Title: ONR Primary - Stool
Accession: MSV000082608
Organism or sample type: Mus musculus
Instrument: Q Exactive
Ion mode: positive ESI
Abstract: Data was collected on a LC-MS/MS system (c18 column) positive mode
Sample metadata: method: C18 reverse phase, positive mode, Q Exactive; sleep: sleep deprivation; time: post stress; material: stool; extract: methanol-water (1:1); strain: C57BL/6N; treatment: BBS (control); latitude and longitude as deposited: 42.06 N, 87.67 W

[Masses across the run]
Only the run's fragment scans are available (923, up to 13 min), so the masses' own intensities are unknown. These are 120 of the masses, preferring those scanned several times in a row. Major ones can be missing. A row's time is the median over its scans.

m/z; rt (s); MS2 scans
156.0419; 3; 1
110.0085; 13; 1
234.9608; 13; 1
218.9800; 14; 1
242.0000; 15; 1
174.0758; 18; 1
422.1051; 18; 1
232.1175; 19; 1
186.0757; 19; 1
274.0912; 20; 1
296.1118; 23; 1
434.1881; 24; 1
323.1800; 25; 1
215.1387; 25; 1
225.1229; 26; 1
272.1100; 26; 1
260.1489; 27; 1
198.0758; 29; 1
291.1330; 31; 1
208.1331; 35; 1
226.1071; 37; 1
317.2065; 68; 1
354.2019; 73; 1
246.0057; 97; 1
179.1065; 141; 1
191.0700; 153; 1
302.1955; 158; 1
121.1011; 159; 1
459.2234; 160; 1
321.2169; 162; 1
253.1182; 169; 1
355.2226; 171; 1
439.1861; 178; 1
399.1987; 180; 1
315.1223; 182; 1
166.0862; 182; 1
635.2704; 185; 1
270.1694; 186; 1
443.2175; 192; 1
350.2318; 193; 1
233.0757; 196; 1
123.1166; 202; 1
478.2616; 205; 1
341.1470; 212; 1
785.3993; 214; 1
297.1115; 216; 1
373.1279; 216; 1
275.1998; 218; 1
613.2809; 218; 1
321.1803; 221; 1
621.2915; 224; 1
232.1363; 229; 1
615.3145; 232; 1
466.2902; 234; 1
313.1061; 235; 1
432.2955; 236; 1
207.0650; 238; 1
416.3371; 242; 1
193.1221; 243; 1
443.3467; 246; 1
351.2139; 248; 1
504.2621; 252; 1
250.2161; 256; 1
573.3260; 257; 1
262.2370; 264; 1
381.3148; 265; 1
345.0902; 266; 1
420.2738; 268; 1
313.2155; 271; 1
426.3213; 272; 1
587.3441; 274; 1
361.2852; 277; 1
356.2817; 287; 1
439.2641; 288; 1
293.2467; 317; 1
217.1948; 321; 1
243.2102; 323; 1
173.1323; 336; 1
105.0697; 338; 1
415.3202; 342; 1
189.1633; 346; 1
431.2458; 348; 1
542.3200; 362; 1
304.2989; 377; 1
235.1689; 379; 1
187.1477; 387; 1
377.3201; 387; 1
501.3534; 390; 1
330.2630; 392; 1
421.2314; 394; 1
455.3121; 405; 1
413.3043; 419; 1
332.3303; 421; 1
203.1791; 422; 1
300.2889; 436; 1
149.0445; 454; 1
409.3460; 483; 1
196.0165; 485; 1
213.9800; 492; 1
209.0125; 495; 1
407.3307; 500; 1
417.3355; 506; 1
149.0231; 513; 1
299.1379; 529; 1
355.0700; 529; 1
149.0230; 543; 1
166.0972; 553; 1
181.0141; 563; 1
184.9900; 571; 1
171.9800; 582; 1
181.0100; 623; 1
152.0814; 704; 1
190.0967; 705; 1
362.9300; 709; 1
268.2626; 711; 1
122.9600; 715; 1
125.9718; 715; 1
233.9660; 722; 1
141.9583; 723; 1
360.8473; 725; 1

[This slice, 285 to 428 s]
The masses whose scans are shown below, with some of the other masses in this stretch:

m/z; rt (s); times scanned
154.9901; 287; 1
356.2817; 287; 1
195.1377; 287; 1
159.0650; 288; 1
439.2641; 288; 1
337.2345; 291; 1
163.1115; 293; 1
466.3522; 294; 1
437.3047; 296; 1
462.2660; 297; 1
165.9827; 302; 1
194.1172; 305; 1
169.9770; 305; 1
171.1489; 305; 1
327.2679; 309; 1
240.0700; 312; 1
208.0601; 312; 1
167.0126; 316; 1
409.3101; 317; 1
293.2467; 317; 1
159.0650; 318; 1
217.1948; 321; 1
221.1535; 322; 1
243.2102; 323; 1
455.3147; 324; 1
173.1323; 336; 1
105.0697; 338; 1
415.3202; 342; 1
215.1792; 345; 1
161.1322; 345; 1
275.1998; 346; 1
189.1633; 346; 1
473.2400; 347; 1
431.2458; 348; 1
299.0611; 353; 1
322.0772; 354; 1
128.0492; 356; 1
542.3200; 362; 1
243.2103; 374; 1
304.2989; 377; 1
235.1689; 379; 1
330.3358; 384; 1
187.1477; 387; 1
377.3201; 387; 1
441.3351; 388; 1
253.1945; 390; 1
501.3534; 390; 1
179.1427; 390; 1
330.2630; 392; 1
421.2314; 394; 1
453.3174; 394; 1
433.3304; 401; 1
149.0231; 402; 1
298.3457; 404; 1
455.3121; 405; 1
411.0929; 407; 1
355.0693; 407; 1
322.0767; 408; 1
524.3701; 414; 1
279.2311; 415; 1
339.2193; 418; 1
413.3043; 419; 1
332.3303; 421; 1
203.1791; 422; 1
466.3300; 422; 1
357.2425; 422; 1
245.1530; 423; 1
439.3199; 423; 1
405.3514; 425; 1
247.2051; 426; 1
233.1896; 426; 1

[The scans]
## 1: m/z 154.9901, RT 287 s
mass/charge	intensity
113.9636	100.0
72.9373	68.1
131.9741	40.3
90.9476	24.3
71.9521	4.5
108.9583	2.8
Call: Reads as inorganic or metal-containing ion.

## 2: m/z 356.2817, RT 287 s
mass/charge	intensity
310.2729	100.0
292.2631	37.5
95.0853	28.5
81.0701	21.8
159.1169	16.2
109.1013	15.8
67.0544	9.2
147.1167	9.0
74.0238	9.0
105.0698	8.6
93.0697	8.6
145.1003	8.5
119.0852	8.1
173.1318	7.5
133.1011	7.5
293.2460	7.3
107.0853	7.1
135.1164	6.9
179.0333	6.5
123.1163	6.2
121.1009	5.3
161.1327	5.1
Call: By mass alone: 147.1167 C11H15+, 135.1164 C10H15+, 133.1011 C10H13+, 123.1163 C9H15+, 121.1009 C9H13+, 119.0852 C9H11+, 109.1013 C8H13+, 107.0853 C8H11+, 105.0698 C8H9+, 95.0853 C7H11+, 93.0697 C7H9+, 81.0701 C6H9+, 74.0238 C2H4NO2+, 67.0544 C5H7+.

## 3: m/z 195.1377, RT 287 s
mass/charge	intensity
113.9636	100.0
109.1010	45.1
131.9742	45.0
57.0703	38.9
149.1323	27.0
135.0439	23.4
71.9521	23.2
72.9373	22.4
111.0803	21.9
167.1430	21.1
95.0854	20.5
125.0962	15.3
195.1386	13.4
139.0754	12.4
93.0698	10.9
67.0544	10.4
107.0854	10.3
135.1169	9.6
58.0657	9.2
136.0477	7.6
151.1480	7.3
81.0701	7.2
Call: Likely formula C12H18O2 ([M+H]+, ion C12H19O2+).
Peak formulas, by exact mass:
57.0703 = C4H9+
67.0544 = C5H7+
81.0701 = C6H9+
93.0698 = C7H9+
95.0854 = C7H11+
107.0854 = C8H11+
109.1010 = C8H13+
111.0803 = C7H11O+
125.0962 = C8H13O+
135.1169 = C10H15+
139.0754 = C8H11O2+
149.1323 = C11H17+
151.1480 = C11H19+
167.1430 = C11H19O+
195.1386 = C12H19O2+ precursor

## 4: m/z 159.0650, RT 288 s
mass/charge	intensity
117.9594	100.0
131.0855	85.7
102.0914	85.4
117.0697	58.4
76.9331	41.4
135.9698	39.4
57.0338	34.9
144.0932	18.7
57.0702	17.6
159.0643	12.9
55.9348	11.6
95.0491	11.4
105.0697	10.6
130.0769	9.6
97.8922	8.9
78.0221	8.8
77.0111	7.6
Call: Reads as inorganic or metal-containing ion. This scan alone may not settle the call.

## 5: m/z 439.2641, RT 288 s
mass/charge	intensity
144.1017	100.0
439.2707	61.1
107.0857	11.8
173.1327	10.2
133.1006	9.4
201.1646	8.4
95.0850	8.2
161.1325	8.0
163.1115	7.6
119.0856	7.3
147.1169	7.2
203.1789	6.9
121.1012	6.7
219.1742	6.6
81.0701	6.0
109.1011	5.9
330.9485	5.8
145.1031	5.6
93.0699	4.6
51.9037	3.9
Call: By mass alone: 173.1327 C13H17+, 163.1115 C11H15O+, 161.1325 C12H17+, 147.1169 C11H15+, 144.1017 C7H14NO2+, 133.1006 C10H13+, 121.1012 C9H13+, 119.0856 C9H11+, 109.1011 C8H13+, 107.0857 C8H11+, 95.0850 C7H11+, 81.0701 C6H9+. Formula candidates: C19H39N2O9+ 0.44.

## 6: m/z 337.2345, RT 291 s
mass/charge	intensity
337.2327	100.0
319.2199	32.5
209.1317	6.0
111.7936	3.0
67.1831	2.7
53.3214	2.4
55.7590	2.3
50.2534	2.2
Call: Ion formula C18H34NaO4+; adduct and structure open. This scan alone may not settle the call.

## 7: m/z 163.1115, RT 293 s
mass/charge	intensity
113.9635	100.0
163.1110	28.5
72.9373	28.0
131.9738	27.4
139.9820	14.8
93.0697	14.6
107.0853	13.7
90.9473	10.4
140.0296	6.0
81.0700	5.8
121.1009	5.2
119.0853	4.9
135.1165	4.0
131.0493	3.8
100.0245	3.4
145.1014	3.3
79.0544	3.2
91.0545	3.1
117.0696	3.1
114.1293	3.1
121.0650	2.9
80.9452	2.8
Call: Ion formula probably C11H15O+. Much of the strong signal is not assigned to this ion.

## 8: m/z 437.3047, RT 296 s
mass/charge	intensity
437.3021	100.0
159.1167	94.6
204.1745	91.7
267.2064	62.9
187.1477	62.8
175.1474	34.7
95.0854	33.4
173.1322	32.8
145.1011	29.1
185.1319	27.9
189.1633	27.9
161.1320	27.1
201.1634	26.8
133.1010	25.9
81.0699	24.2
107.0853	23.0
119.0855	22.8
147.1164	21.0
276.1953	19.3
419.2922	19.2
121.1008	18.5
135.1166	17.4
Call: Ion formula probably C29H41O3+. This ion alone may not settle the call.
Peak formulas, by exact mass:
81.0699 = C6H9+
95.0854 = C7H11+
107.0853 = C8H11+
119.0855 = C9H11+
121.1008 = C9H13+
133.1010 = C10H13+
135.1166 = C10H15+
145.1011 = C11H13+
147.1164 = C11H15+
159.1167 = C12H15+
161.1320 = C12H17+
173.1322 = C13H17+
175.1474 = C13H19+
185.1319 = C14H17+
187.1477 = C14H19+
189.1633 = C14H21+
201.1634 = C15H21+
419.2922 = C29H39O2+
437.3021 = C29H41O3+ precursor

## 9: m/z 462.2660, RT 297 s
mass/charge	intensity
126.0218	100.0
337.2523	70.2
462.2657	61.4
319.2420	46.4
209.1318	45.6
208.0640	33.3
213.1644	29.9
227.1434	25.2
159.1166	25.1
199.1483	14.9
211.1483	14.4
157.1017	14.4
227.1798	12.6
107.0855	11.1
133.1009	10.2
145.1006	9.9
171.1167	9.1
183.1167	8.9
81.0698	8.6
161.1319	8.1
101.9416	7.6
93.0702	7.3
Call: Ion formula probably C26H40NO4S+.
Peak formulas, by exact mass:
81.0698 = C6H9+
93.0702 = C7H9+
107.0855 = C8H11+
126.0218 = C2H8NO3S+
133.1009 = C10H13+
145.1006 = C11H13+
157.1017 = C12H13+
159.1166 = C12H15+
161.1319 = C12H17+
171.1167 = C13H15+
183.1167 = C14H15+
199.1483 = C15H19+
208.0640 = C7H14NO4S+
209.1318 = C16H17+
211.1483 = C16H19+
213.1644 = C16H21+
227.1434 = C16H19O+
227.1798 = C17H23+
319.2420 = C24H31+
337.2523 = C24H33O+
462.2657 = C26H40NO4S+ precursor

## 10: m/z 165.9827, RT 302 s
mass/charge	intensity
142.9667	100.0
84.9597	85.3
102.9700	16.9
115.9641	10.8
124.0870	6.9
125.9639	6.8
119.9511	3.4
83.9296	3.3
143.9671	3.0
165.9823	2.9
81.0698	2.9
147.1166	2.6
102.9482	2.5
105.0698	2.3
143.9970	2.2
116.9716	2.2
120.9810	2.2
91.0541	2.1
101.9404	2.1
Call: Reads as inorganic or metal-containing ion.

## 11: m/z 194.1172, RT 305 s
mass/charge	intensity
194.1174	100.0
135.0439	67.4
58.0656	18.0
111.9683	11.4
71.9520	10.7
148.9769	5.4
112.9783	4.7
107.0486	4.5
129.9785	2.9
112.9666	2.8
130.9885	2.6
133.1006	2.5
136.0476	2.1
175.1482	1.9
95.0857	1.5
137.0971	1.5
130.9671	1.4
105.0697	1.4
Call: Likely formula C11H16NO2 ([M]+, ion C11H16NO2+).
Peak formulas, by exact mass:
58.0656 = C3H8N+
107.0486 = C7H7O+
135.0439 = C8H7O2+
194.1174 = C11H16NO2+ precursor
Chance of each structure for C11H16NO2 [M]+:
(4-carboxyphenyl)methyl-trimethylazanium, C[N+](C)(C)Cc1ccc(C(=O)O)cc1: 48%
(3-carboxyphenyl)methyl-trimethylazanium, C[N+](C)(C)Cc1cccc(C(=O)O)c1: 3%
not listed: 49%

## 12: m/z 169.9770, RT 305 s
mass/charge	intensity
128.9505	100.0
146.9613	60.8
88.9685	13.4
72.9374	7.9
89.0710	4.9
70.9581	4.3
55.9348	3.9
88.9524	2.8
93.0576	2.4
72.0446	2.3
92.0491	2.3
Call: Reads as inorganic or metal-containing ion.

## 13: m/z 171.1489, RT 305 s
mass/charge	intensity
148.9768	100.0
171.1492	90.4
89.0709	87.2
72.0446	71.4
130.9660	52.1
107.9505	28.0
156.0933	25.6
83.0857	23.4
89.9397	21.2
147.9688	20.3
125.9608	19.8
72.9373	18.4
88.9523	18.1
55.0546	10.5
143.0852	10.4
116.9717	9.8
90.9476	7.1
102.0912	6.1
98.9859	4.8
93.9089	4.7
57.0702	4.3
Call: Ion formula probably C9H19N2O+.

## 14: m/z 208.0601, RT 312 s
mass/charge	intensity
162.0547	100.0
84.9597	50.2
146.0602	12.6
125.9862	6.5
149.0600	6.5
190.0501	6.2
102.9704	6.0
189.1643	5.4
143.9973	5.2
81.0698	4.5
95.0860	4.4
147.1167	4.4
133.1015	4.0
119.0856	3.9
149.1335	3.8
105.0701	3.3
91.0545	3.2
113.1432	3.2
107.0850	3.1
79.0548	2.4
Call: Likely formula C10H9NO4 ([M+H]+, ion C10H10NO4+).
Peak formulas, by exact mass:
146.0602 = C9H8NO+
149.0600 = C9H9O2+
162.0547 = C9H8NO2+
190.0501 = C10H8NO3+

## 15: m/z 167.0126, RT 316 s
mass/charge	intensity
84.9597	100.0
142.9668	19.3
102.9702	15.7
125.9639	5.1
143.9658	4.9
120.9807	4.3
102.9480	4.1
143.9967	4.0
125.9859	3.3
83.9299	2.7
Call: Reads as inorganic or metal-containing ion.

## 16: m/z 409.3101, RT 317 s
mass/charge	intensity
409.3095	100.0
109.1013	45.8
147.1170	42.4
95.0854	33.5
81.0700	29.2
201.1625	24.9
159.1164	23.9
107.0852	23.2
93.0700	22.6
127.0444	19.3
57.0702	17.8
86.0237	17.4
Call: Ion formula probably C28H41O2+.
Peak formulas, by exact mass:
57.0702 = C4H9+
81.0700 = C6H9+
93.0700 = C7H9+
95.0854 = C7H11+
107.0852 = C8H11+
109.1013 = C8H13+
147.1170 = C11H15+
159.1164 = C12H15+
409.3095 = C28H41O2+ precursor
Chance of each structure for C28H40O2 [M+H]+:
CC(COc1ccccc1)C1CCC2C3CC=C4CC(O)CCC4(C)C3CCC12C: 9%
CC(Cc1cccc(O)c1)C1C(O)CC2C3CC=C4CCCCC4(C)C3CCC21C: 4%
CC12CCC(O)CC1=CCC1C2CCC2(C)C(C(=O)CCC3=CCCC=C3)CCC12: 3%
not listed: 84%

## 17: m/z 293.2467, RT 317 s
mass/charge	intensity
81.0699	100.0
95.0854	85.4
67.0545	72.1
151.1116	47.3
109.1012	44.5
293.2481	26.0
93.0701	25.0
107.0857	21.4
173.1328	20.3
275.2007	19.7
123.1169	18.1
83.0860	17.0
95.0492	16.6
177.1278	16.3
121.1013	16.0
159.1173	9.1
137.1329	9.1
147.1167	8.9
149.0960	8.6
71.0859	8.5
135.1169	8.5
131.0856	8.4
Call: A weak lead: FA 18:3 methyl ester, C19H32O2, [M+H]+.
Peak formulas, by exact mass:
67.0545 = C5H7+
71.0859 = C5H11+
81.0699 = C6H9+
83.0860 = C6H11+
93.0701 = C7H9+
95.0492 = C6H7O+
95.0854 = C7H11+
107.0857 = C8H11+
109.1012 = C8H13+
121.1013 = C9H13+
123.1169 = C9H15+
131.0856 = C10H11+
135.1169 = C10H15+
137.1329 = C10H17+
147.1167 = C11H15+
149.0960 = C10H13O+
151.1116 = C10H15O+
159.1173 = C12H15+
177.1278 = C12H17O+
293.2481 = C19H33O2+ precursor

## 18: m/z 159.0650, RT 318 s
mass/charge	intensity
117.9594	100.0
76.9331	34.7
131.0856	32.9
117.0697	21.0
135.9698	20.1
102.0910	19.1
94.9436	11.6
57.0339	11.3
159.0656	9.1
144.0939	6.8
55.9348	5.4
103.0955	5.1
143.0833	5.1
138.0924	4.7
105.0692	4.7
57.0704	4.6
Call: Reads as inorganic or metal-containing ion. This scan alone may not settle the call.

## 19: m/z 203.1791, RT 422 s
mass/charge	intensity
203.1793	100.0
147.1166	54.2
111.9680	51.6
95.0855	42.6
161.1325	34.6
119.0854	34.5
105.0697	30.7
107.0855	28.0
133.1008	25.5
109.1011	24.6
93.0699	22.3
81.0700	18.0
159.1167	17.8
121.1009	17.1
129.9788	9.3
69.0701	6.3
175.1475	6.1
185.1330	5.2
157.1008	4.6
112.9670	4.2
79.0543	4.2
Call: Ion formula C15H23+; adduct and structure open.
Peak formulas, by exact mass:
69.0701 = C5H9+
79.0543 = C6H7+
81.0700 = C6H9+
93.0699 = C7H9+
95.0855 = C7H11+
105.0697 = C8H9+
107.0855 = C8H11+
109.1011 = C8H13+
119.0854 = C9H11+
121.1009 = C9H13+
133.1008 = C10H13+
147.1166 = C11H15+
159.1167 = C12H15+
161.1325 = C12H17+
175.1475 = C13H19+
203.1793 = C15H23+ precursor

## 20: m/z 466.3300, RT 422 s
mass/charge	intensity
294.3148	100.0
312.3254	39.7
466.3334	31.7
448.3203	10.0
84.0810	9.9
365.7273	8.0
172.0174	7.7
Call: Likely formula C23H48NO6P ([M+H]+, ion C23H49NO6P+). Class: Glycerophospholipids.
Peak formulas, by exact mass:
84.0810 = C5H10N+
294.3148 = C20H40N+
312.3254 = C20H42NO+
466.3334 = C23H49NO6P+ precursor

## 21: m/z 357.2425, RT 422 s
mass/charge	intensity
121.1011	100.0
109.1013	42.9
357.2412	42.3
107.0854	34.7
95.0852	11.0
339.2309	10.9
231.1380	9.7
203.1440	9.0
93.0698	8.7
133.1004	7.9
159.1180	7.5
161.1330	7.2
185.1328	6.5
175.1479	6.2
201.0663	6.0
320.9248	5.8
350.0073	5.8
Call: Ion formula C23H33O3+; adduct and structure open.
Peak formulas, by exact mass:
93.0698 = C7H9+
95.0852 = C7H11+
107.0854 = C8H11+
109.1013 = C8H13+
121.1011 = C9H13+
133.1004 = C10H13+
161.1330 = C12H17+
175.1479 = C13H19+
185.1328 = C14H17+
231.1380 = C15H19O2+
339.2309 = C23H31O2+
357.2412 = C23H33O3+ precursor

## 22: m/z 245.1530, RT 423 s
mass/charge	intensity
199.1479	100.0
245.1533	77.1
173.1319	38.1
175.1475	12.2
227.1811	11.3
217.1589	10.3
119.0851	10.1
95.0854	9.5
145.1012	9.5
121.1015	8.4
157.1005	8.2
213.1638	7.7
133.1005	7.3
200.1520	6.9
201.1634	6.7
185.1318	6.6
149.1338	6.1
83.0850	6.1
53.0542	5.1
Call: Ion formula C16H21O2+; adduct and structure open.
Peak formulas, by exact mass:
83.0850 = C6H11+
95.0854 = C7H11+
119.0851 = C9H11+
121.1015 = C9H13+
133.1005 = C10H13+
145.1012 = C11H13+
157.1005 = C12H13+
173.1319 = C13H17+
175.1475 = C13H19+
185.1318 = C14H17+
199.1479 = C15H19+
201.1634 = C15H21+
217.1589 = C15H21O+
245.1533 = C16H21O2+ precursor

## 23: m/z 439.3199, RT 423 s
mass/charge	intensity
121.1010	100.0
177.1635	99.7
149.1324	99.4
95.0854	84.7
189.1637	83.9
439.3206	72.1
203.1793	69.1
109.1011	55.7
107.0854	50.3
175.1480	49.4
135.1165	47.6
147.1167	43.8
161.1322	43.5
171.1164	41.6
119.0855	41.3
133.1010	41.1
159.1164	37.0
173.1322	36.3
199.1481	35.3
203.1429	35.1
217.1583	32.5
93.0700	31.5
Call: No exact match. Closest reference: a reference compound, CC(=CCCC(C)C1CCC2(C)C3=CCC4C(C)(C)C(=O)CCC4(C)C3CCC12C)C(=O)O ([M+H-H2O]+ 437.3414), shifted by +1.9793 (+O -CH2). 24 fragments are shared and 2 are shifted. That gives C29H43O3+. The formula is firmer than the structure.
Peak formulas, by exact mass:
93.0700 = C7H9+
95.0854 = C7H11+
107.0854 = C8H11+
109.1011 = C8H13+
119.0855 = C9H11+
121.1010 = C9H13+
133.1010 = C10H13+
135.1165 = C10H15+
147.1167 = C11H15+
149.1324 = C11H17+
159.1164 = C12H15+
161.1322 = C12H17+
171.1164 = C13H15+
173.1322 = C13H17+
175.1480 = C13H19+
189.1637 = C14H21+
203.1429 = C14H19O+
203.1793 = C15H23+
217.1583 = C15H21O+
439.3206 = C29H43O3+ precursor

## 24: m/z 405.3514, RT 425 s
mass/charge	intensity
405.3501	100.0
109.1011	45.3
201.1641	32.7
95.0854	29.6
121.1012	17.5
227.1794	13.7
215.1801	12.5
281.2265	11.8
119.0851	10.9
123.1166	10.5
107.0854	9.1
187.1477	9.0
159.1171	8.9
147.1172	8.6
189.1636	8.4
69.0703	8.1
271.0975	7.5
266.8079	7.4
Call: Likely formula C30H48O2 ([M+H-2H2O]+, ion C30H45+).
Peak formulas, by exact mass:
69.0703 = C5H9+
95.0854 = C7H11+
107.0854 = C8H11+
109.1011 = C8H13+
119.0851 = C9H11+
121.1012 = C9H13+
123.1166 = C9H15+
147.1172 = C11H15+
159.1171 = C12H15+
187.1477 = C14H19+
189.1636 = C14H21+
201.1641 = C15H21+
215.1801 = C16H23+
227.1794 = C17H23+
281.2265 = C21H29+
405.3501 = C30H45+ precursor

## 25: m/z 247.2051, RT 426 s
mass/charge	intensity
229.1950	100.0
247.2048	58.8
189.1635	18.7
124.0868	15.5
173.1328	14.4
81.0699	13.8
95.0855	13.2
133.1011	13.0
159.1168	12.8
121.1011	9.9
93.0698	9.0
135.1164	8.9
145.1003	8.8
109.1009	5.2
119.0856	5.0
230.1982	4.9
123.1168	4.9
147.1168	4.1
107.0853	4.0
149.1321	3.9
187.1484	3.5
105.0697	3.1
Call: Ion formula C17H27O+; adduct and structure open.
Peak formulas, by exact mass:
81.0699 = C6H9+
93.0698 = C7H9+
95.0855 = C7H11+
109.1009 = C8H13+
119.0856 = C9H11+
121.1011 = C9H13+
123.1168 = C9H15+
133.1011 = C10H13+
135.1164 = C10H15+
145.1003 = C11H13+
147.1168 = C11H15+
159.1168 = C12H15+
173.1328 = C13H17+
189.1635 = C14H21+
229.1950 = C17H25+
247.2048 = C17H27O+ precursor
Chance of each structure for C17H26O [M+H]+:
CC(=O)CC1(C)C2CC3(CC=C2C)C(C)CCC13: 13%
CCC=CCC=CCC=CCC=CCCC(C)=O (in silico): 3%
not listed: 84%

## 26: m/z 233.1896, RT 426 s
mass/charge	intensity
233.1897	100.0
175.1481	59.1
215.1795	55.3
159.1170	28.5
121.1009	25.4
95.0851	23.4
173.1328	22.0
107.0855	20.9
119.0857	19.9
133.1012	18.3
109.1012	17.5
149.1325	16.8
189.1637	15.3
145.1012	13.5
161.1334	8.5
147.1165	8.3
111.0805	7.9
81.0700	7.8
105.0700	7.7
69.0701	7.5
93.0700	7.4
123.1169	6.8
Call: Ion formula C16H25O+; adduct and structure open.
Peak formulas, by exact mass:
69.0701 = C5H9+
81.0700 = C6H9+
93.0700 = C7H9+
95.0851 = C7H11+
105.0700 = C8H9+
107.0855 = C8H11+
109.1012 = C8H13+
111.0805 = C7H11O+
119.0857 = C9H11+
121.1009 = C9H13+
123.1169 = C9H15+
133.1012 = C10H13+
145.1012 = C11H13+
147.1165 = C11H15+
149.1325 = C11H17+
159.1170 = C12H15+
173.1328 = C13H17+
175.1481 = C13H19+
189.1637 = C14H21+
215.1795 = C16H23+
233.1897 = C16H25O+ precursor

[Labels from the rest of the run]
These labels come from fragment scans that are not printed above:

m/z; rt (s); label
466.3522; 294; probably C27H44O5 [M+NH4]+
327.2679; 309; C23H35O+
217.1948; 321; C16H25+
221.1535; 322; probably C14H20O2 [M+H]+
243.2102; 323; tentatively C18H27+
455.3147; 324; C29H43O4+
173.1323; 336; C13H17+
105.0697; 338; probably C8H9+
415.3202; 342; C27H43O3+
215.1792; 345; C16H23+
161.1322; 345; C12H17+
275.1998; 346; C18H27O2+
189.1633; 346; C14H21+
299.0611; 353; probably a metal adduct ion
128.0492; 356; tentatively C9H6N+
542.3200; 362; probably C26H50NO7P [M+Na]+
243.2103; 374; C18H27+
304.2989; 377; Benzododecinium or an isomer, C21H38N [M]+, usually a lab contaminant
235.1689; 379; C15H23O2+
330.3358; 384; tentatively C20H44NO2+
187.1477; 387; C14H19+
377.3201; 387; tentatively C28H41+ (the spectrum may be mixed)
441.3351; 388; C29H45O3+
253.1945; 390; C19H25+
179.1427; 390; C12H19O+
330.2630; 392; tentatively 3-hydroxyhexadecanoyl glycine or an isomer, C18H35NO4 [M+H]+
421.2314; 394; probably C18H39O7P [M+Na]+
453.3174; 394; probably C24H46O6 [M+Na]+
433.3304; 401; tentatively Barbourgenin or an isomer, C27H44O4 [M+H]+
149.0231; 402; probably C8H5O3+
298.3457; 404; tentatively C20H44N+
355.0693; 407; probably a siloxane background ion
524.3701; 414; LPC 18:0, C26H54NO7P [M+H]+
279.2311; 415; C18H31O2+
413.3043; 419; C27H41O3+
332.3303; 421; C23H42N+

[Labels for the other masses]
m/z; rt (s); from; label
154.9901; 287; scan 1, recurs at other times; probably an inorganic or metal-containing ion (perhaps background, or a peak's tail)
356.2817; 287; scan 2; not assigned
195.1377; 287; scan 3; probably C12H18O2 [M+H]+
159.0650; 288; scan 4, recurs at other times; probably an inorganic or metal-containing ion (perhaps background, or a peak's tail)
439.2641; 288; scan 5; not assigned
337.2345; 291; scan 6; probably C18H34NaO4+
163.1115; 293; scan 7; tentatively C11H15O+ (the spectrum may be mixed)
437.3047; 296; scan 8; tentatively C29H41O3+
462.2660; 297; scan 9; tentatively C26H40NO4S+
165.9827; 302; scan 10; probably an inorganic or metal-containing ion
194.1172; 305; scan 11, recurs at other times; probably C11H16NO2 [M]+ (perhaps background, or a peak's tail)
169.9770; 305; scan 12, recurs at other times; probably an inorganic or metal-containing ion (perhaps background, or a peak's tail)
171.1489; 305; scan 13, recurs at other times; tentatively C9H19N2O+ (perhaps background, or a peak's tail)
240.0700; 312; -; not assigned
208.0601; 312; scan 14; probably C10H9NO4 [M+H]+
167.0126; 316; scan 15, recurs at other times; probably an inorganic or metal-containing ion (perhaps background, or a peak's tail)
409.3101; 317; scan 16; tentatively C28H41O2+
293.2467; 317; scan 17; tentatively FA 18:3 methyl ester, C19H32O2 [M+H]+
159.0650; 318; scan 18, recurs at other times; probably an inorganic or metal-containing ion (perhaps background, or a peak's tail)
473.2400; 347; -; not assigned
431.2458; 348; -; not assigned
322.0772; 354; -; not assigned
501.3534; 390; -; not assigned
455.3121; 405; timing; probably [M+Na]+ of the molecule that gives 433.3304 (tentatively Barbourgenin or an isomer)
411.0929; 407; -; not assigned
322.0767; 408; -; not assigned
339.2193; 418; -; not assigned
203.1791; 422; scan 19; C15H23+
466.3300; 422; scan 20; probably C23H48NO6P [M+H]+
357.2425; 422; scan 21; C23H33O3+
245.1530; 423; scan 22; C16H21O2+
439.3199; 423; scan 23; C29H43O3+
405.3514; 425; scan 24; probably C30H48O2 [M+H-2H2O]+
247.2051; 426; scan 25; C17H27O+
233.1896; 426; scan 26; C16H25O+

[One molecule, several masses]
- At 401 s, 2 masses probably come from one molecule, tentatively Barbourgenin or an isomer (C27H44O4): 433.3304 [M+H]+ and 455.3121 [M+Na]+.